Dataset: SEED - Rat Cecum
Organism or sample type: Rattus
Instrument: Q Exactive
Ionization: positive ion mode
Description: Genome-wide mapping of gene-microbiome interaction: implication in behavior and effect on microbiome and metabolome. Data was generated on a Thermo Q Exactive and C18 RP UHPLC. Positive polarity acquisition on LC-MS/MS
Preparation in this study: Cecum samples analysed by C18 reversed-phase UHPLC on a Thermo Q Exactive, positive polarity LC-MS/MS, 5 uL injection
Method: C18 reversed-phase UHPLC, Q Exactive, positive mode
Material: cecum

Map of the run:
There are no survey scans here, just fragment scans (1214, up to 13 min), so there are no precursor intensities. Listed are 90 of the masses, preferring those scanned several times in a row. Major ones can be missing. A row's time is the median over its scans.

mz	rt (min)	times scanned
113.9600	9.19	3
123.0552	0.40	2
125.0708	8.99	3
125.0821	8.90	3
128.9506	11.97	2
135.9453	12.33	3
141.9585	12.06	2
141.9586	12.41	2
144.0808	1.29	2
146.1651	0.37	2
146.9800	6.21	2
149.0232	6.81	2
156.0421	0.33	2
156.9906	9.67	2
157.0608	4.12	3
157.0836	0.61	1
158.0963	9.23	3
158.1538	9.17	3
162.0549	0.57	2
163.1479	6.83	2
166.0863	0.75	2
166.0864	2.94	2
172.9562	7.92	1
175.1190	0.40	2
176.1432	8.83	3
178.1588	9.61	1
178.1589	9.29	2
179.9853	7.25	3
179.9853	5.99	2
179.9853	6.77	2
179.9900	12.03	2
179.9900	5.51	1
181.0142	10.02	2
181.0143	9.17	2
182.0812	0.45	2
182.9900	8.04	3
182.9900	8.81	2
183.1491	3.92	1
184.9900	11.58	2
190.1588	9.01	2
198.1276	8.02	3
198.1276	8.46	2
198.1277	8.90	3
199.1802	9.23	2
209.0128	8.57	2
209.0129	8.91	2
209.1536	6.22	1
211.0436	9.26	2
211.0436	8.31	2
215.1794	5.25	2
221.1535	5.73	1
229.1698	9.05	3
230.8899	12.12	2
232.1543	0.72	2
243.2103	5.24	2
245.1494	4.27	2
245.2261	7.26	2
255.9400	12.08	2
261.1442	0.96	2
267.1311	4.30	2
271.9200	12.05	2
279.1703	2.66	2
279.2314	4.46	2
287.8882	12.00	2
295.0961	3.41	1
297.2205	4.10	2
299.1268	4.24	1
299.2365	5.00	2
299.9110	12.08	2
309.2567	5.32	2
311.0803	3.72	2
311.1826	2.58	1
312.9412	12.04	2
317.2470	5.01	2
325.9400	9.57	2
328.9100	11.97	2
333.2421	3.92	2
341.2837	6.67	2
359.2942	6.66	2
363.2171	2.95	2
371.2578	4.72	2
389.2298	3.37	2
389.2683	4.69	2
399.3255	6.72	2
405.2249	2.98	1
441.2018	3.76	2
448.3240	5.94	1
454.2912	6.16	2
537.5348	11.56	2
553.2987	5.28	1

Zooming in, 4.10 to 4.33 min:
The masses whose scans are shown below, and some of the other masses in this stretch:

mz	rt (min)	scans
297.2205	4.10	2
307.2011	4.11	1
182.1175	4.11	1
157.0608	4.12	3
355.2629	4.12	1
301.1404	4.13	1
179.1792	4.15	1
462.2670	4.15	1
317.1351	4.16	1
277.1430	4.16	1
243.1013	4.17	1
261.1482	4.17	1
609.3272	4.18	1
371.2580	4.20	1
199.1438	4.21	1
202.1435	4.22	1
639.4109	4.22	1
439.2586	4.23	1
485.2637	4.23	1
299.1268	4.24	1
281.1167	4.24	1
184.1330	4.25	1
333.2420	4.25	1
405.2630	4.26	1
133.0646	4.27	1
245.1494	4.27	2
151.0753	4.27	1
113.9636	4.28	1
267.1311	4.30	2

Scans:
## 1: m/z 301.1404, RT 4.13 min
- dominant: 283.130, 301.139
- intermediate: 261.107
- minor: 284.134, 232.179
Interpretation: Tentative composition C16H22NaO4+. This scan alone may not settle the call. (p = 0.85).
Peak formulas, by exact mass:
  m/z 283.130 C16H20NaO3+ (loss of H2O)
  m/z 301.139 precursor

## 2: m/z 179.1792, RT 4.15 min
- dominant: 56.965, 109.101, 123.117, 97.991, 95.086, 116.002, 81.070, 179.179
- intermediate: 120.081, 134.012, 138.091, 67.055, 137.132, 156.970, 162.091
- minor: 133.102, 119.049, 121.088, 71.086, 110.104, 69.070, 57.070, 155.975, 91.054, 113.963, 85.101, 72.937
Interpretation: Precursor loses C4H8 to 123.117. Fragments with one fitting formula: 137.132 C10H17+, 123.117 C9H15+, 109.101 C8H13+, 95.086 C7H11+, 81.070 C6H9+, 67.055 C5H7+.

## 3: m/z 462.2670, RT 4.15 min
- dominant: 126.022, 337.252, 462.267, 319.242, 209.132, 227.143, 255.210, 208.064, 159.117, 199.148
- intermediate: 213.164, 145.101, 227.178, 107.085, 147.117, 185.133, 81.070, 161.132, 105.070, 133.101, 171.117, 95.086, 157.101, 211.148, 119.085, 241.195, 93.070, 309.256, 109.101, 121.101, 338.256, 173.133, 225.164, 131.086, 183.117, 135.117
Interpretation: Tentative composition C26H40NO4S+. (p = 0.64).
Peak formulas, by exact mass:
  m/z 81.070 C6H9+
  m/z 93.070 C7H9+
  m/z 95.086 C7H11+
  m/z 105.070 C8H9+
  m/z 107.085 C8H11+
  m/z 109.101 C8H13+
  m/z 119.085 C9H11+
  m/z 121.101 C9H13+
  m/z 126.022 C2H8NO3S+
  m/z 131.086 C10H11+
  m/z 133.101 C10H13+
  m/z 135.117 C10H15+
  m/z 145.101 C11H13+
  m/z 147.117 C11H15+
  m/z 157.101 C12H13+
  m/z 159.117 C12H15+
  m/z 161.132 C12H17+
  m/z 171.117 C13H15+
  m/z 173.133 C13H17+
  m/z 183.117 C14H15+
  m/z 185.133 C14H17+
  m/z 199.148 C15H19+
  m/z 208.064 C7H14NO4S+
  m/z 209.132 C16H17+
  m/z 211.148 C16H19+
  m/z 213.164 C16H21+
  m/z 225.164 C17H21+
  m/z 227.143 C16H19O+
  m/z 227.178 C17H23+
  m/z 241.195 C18H25+
  m/z 255.210 C19H27+
  m/z 309.256 C23H33+
  m/z 319.242 C24H31+
  m/z 337.252 C24H33O+
  m/z 462.267 precursor

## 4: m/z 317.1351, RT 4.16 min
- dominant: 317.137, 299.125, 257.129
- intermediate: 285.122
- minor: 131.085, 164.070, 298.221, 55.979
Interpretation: Ion C16H22NaO5+, likely [M+Na]+ of C16H22O5; structure open. This scan alone may not settle the call. (p = 0.89).
Peak formulas, by exact mass:
  m/z 131.085 C10H11+
  m/z 299.125 C16H20NaO4+ (loss of H2O)
  m/z 317.137 precursor

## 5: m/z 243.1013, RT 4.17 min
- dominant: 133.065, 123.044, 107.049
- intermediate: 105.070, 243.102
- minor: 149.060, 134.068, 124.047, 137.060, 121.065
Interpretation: Level 2: Equol | C15H14O3 | [M+H]+ | Oc1ccc(C2COc3cc(O)ccc3C2)cc1 Regioisomers cannot be ruled out by MS2. Class: Isoflavonoids.
Peak formulas, by exact mass:
  m/z 105.070 C8H9+
  m/z 107.049 C7H7O+ hydroxybenzyl
  m/z 121.065 C8H9O+
  m/z 123.044 C7H7O2+
  m/z 133.065 C9H9O+
  m/z 137.060 C8H9O2+
  m/z 149.060 C9H9O2+ (loss of C6H6O)
  m/z 243.102 precursor

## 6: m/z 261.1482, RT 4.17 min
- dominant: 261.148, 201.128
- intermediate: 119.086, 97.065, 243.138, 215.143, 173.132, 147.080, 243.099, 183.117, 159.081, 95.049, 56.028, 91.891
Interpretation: The ion is C16H21O3+. (p = 1.00).
Peak formulas, by exact mass:
  m/z 95.049 C6H7O+
  m/z 97.065 C6H9O+
  m/z 119.086 C9H11+
  m/z 147.080 C10H11O+
  m/z 159.081 C11H11O+
  m/z 173.132 C13H17+ (loss of C3H4O3)
  m/z 183.117 C14H15+ (loss of C2H6O3)
  m/z 201.128 C14H17O+ (loss of C2H4O2)
  m/z 215.143 C15H19O+ (loss of CH2O2)
  m/z 243.138 C16H19O2+ (loss of H2O)
  m/z 261.148 precursor

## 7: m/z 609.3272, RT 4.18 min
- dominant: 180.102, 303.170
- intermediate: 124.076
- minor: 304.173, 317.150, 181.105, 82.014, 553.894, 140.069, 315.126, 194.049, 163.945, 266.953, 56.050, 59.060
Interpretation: Ion C33H45N4O7+, likely [M+H]+ of C33H44N4O7; structure open. (p = 0.86). Class: Tetrapyrroles and derivatives.
Peak formulas, by exact mass:
  m/z 124.076 C7H10NO+
  m/z 180.102 C10H14NO2+
  m/z 303.170 C17H23N2O3+

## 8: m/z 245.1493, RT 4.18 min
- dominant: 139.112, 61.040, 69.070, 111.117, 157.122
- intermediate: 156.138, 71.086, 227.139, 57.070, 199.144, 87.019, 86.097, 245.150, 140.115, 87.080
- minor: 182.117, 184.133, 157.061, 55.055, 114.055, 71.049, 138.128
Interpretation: [M+H]+ of C11H20N2O4; best candidate, uncertain: 2-(carbamoylcarbamoyl)-2-ethyl-3-methylhexanoic acid, CCCC(C)C(CC)(C(=O)O)C(=O)NC(N)=O. (p = 0.67). Class: Carboxylic acids and derivatives.
Peak formulas, by exact mass:
  m/z 57.070 C4H9+
  m/z 69.070 C5H9+
  m/z 71.086 C5H11+
  m/z 86.097 C5H12N+
  m/z 87.019 C2H3N2O2+
  m/z 87.080 C5H11O+
  m/z 111.117 C8H15+
  m/z 139.112 C9H15O+
  m/z 156.138 C9H18NO+ (loss of C2H3NO3)
  m/z 157.122 C9H17O2+ (loss of C2H4N2O2)
  m/z 199.144 C10H19N2O2+ (loss of CH2O2)
  m/z 227.139 C11H19N2O3+ (loss of H2O)
  m/z 245.150 precursor
Possible structures for C11H20N2O4 [M+H]+ (probability):
  2-(carbamoylcarbamoyl)-2-ethyl-3-methylhexanoic acid, CCCC(C)C(CC)(C(=O)O)C(=O)NC(N)=O (0.67)
  something else (0.33)

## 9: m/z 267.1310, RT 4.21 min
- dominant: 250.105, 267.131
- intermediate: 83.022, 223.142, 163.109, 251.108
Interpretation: Comes out with scan 8, and the two masses fit one molecule, C11H20N2O4, as [M+H]+ there and [M+Na]+ here. So this ion is probably C11H20N2NaO4+.
Peak formulas, by exact mass:
  m/z 163.109 C9H16NaO+
  m/z 223.142 C10H20N2NaO2+ (loss of CO2)
  m/z 250.105 C11H17NNaO4+ (loss of NH3)
  m/z 267.131 precursor
Possible structures for C11H20N2O4 [M+Na]+ (probability):
  2-(carbamoylcarbamoyl)-2-ethyl-3-methylhexanoic acid, CCCC(C)C(CC)(C(=O)O)C(=O)NC(N)=O (0.25)
  something else (0.75)

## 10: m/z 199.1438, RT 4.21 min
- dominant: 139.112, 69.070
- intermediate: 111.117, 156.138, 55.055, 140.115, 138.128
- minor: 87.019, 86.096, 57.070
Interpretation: The ion is C10H19N2O2+. (p = 1.00).
Peak formulas, by exact mass:
  m/z 55.055 C4H7+
  m/z 69.070 C5H9+
  m/z 111.117 C8H15+ (loss of C2H4N2O2)
  m/z 138.128 C9H16N+ (loss of CH3NO2)
  m/z 139.112 C9H15O+ (loss of CH4N2O)
  m/z 156.138 C9H18NO+ (loss of HNCO)

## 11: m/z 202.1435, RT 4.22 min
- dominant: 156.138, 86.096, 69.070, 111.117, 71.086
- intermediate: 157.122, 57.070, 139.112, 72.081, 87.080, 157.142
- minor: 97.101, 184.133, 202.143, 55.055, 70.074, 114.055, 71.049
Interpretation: Ion C10H20NO3+, likely [M+H]+ of C10H19NO3; structure open. (p = 0.99).
Peak formulas, by exact mass:
  m/z 57.070 C4H9+
  m/z 69.070 C5H9+
  m/z 71.086 C5H11+
  m/z 72.081 C4H10N+
  m/z 86.096 C5H12N+
  m/z 87.080 C5H11O+
  m/z 97.101 C7H13+
  m/z 111.117 C8H15+ (loss of C2H5NO3)
  m/z 139.112 C9H15O+ (loss of CH5NO2)
  m/z 156.138 C9H18NO+ (loss of CH2O2)
  m/z 157.122 C9H17O2+ (loss of CH3NO)
  m/z 184.133 C10H18NO2+ (loss of H2O)
  m/z 202.143 precursor

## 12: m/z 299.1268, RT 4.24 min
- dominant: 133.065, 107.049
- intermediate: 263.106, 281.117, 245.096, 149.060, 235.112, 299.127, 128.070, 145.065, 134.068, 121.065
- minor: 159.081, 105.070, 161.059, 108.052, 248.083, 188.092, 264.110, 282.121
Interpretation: [M+H]+ of Enterolactone (C18H18O4); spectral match. O=C1OCC(Cc2cccc(O)c2)C1Cc1cccc(O)c1 Regioisomers cannot be ruled out by MS2. Class: Lignans, neolignans and related compounds > Furanoid lignans.
Peak formulas, by exact mass:
  m/z 105.070 C8H9+
  m/z 107.049 C7H7O+
  m/z 121.065 C8H9O+
  m/z 133.065 C9H9O+
  m/z 145.065 C10H9O+
  m/z 149.060 C9H9O2+
  m/z 159.081 C11H11O+
  m/z 161.059 C10H9O2+
  m/z 235.112 C17H15O+ (loss of CH2O2 + H2O)
  m/z 245.096 C18H13O+ (loss of 3 H2O)
  m/z 263.106 C18H15O2+ (loss of 2 H2O)
  m/z 281.117 C18H17O3+ (loss of H2O)
  m/z 299.127 precursor

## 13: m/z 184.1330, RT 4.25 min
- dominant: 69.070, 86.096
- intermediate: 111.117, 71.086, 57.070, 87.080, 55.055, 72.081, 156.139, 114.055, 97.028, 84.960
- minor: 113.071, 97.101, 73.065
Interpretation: Appears at about the same time as scan 11, and together they fit one molecule, C10H19NO3, as [M+H]+ there and [M+H-H2O]+ here. The ion is then C10H18NO2+.
Peak formulas, by exact mass:
  m/z 55.055 C4H7+
  m/z 57.070 C4H9+
  m/z 69.070 C5H9+
  m/z 71.086 C5H11+
  m/z 72.081 C4H10N+
  m/z 86.096 C5H12N+ (loss of C5H6O2)
  m/z 87.080 C5H11O+ (loss of C5H7NO)
  m/z 97.028 C5H5O2+ (loss of C5H13N)
  m/z 97.101 C7H13+ (loss of C3H5NO2)
  m/z 111.117 C8H15+ (loss of C2H3NO2)
  m/z 114.055 C5H8NO2+ (loss of C5H10)
  m/z 156.139 C9H18NO+ (loss of CO)

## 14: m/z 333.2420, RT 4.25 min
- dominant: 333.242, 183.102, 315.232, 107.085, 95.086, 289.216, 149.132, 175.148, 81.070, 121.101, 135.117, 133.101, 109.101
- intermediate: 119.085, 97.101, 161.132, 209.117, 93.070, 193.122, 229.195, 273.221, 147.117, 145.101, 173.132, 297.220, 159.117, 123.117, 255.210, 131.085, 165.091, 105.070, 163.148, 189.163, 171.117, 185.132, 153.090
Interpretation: The ion is C21H33O3+. (p = 1.00).
Peak formulas, by exact mass:
  m/z 81.070 C6H9+
  m/z 93.070 C7H9+
  m/z 95.086 C7H11+
  m/z 97.101 C7H13+
  m/z 105.070 C8H9+
  m/z 107.085 C8H11+
  m/z 109.101 C8H13+
  m/z 119.085 C9H11+
  m/z 121.101 C9H13+
  m/z 123.117 C9H15+
  m/z 131.085 C10H11+
  m/z 133.101 C10H13+
  m/z 135.117 C10H15+
  m/z 145.101 C11H13+
  m/z 147.117 C11H15+
  m/z 149.132 C11H17+
  m/z 153.090 C9H13O2+
  m/z 159.117 C12H15+
  m/z 161.132 C12H17+
  m/z 163.148 C12H19+
  m/z 165.091 C10H13O2+
  m/z 171.117 C13H15+
  m/z 173.132 C13H17+
  m/z 175.148 C13H19+
  m/z 183.102 C10H15O3+
  m/z 185.132 C14H17+
  m/z 189.163 C14H21+
  m/z 193.122 C12H17O2+
  m/z 209.117 C12H17O3+
  m/z 229.195 C17H25+
  m/z 255.210 C19H27+ (loss of C2H6O3)
  m/z 273.221 C19H29O+ (loss of C2H4O2)
  m/z 289.216 C19H29O2+ (loss of C2H4O)
  m/z 297.220 C21H29O+ (loss of 2 H2O)
  m/z 315.232 C21H31O2+ (loss of H2O)
  m/z 333.242 precursor

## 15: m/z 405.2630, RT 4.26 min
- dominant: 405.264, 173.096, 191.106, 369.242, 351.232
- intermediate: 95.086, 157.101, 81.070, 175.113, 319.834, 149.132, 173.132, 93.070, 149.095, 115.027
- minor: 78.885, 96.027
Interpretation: The ion is C24H37O5+. (p = 0.99). Class: Steroids and steroid derivatives.
Peak formulas, by exact mass:
  m/z 81.070 C6H9+
  m/z 93.070 C7H9+
  m/z 95.086 C7H11+
  m/z 149.095 C10H13O+
  m/z 149.132 C11H17+
  m/z 157.101 C12H13+
  m/z 173.096 C12H13O+
  m/z 173.132 C13H17+
  m/z 191.106 C12H15O2+
  m/z 351.232 C24H31O2+ (loss of 3 H2O)
  m/z 369.242 C24H33O3+ (loss of 2 H2O)
  m/z 405.264 precursor
Possible structures for C24H36O5 [M+H]+ (probability):
  2beta,3beta-Dihydroxy-6-oxo-5alpha-chol-7-en-24-oic acid, CC(CCC(=O)O)C1CCC2C3=CC(=O)C4CC(O)C(O)CC4(C)C3CCC21C (0.11)
  3alpha,12alpha-Dihydroxy-6-oxo-5beta-chol-7-en-24-oic Acid, CC(CCC(=O)O)C1CCC2C3=CC(=O)C4CC(O)CCC4(C)C3CC(O)C21C (0.05)
  something else (0.84)

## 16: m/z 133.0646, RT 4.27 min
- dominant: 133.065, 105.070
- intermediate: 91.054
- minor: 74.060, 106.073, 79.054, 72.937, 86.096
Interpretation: The ion is C9H9O+. (p = 1.00).
Peak formulas, by exact mass:
  m/z 91.054 C7H7+ (loss of C2H2O)
  m/z 105.070 C8H9+ (loss of CO)
  m/z 133.065 precursor

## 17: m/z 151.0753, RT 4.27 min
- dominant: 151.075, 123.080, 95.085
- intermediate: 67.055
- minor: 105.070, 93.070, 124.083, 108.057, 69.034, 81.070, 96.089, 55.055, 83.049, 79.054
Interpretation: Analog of 4-Methylcatechol (Cc1ccc(O)c(O)c1); mass difference +26.0157, +C2H2. (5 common, 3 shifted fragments) Formula C9H10O2, [M+H]+. Likely change: C2H2 more (two carbons and a double bond). The link is tentative.
Peak formulas, by exact mass:
  m/z 55.055 C4H7+ (loss of C5H4O2)
  m/z 67.055 C5H7+ (loss of C4H4O2)
  m/z 69.034 C4H5O+ (loss of C5H6O)
  m/z 79.054 C6H7+ (loss of C3H4O2)
  m/z 81.070 C6H9+ (loss of C3H2O2)
  m/z 83.049 C5H7O+ (loss of C4H4O)
  m/z 93.070 C7H9+ (loss of C2H2O2)
  m/z 95.085 C7H11+ (loss of C2O2)
  m/z 105.070 C8H9+ (loss of CH2O2)
  m/z 123.080 C8H11O+ (loss of CO)
  m/z 151.075 precursor

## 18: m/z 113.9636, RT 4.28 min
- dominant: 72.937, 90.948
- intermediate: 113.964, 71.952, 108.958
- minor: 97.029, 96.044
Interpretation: Likely iron adduct ion: FeC2H4NO+. (p = 0.97)

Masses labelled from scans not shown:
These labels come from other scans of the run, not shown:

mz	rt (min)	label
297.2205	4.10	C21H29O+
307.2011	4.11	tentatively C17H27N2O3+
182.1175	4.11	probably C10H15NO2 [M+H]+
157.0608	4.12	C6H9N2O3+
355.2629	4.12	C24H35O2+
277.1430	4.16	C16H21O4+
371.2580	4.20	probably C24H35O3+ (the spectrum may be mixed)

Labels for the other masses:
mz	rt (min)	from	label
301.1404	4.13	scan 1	tentatively C16H22NaO4+
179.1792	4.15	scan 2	unknown
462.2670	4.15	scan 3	tentatively C26H40NO4S+
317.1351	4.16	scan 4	probably C16H22O5 [M+Na]+
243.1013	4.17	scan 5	putatively Equol, C15H14O3 [M+H]+
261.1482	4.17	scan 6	C16H21O3+
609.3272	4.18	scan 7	probably C33H44N4O7 [M+H]+
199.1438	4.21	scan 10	C10H19N2O2+
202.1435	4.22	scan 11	probably C10H19NO3 [M+H]+
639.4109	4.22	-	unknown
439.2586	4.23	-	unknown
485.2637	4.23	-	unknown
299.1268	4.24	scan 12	putatively Enterolactone, C18H18O4 [M+H]+
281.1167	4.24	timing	probably [M+H-H2O]+ of the molecule that gives 299.1268 (putatively Enterolactone)
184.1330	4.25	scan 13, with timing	probably [M+H-H2O]+ of the molecule that gives 202.1435 (C10H19NO3)
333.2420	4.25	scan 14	C21H33O3+
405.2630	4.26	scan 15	C24H37O5+
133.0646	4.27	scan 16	C9H9O+
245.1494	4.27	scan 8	tentatively 2-(carbamoylcarbamoyl)-2-ethyl-3-methylhexanoic acid, C11H20N2O4 [M+H]+
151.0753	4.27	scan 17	probably C9H10O2 [M+H]+
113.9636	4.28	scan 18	probably an iron adduct ion
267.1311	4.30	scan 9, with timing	probably [M+Na]+ of the molecule that gives 245.1494 (C11H20N2O4)

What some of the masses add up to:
- At 4.22 min, 2 masses probably come from one molecule, C10H19NO3: 202.1435 [M+H]+ and 184.1330 [M+H-H2O]+.
- At 4.24 min, 2 masses probably come from one molecule, putatively Enterolactone (C18H18O4): 299.1268 [M+H]+ and 281.1167 [M+H-H2O]+.
- At 4.27 min, 2 masses probably come from one molecule, tentatively 2-(carbamoylcarbamoyl)-2-ethyl-3-methylhexanoic acid (C11H20N2O4): 245.1494 [M+H]+ and 267.1311 [M+Na]+.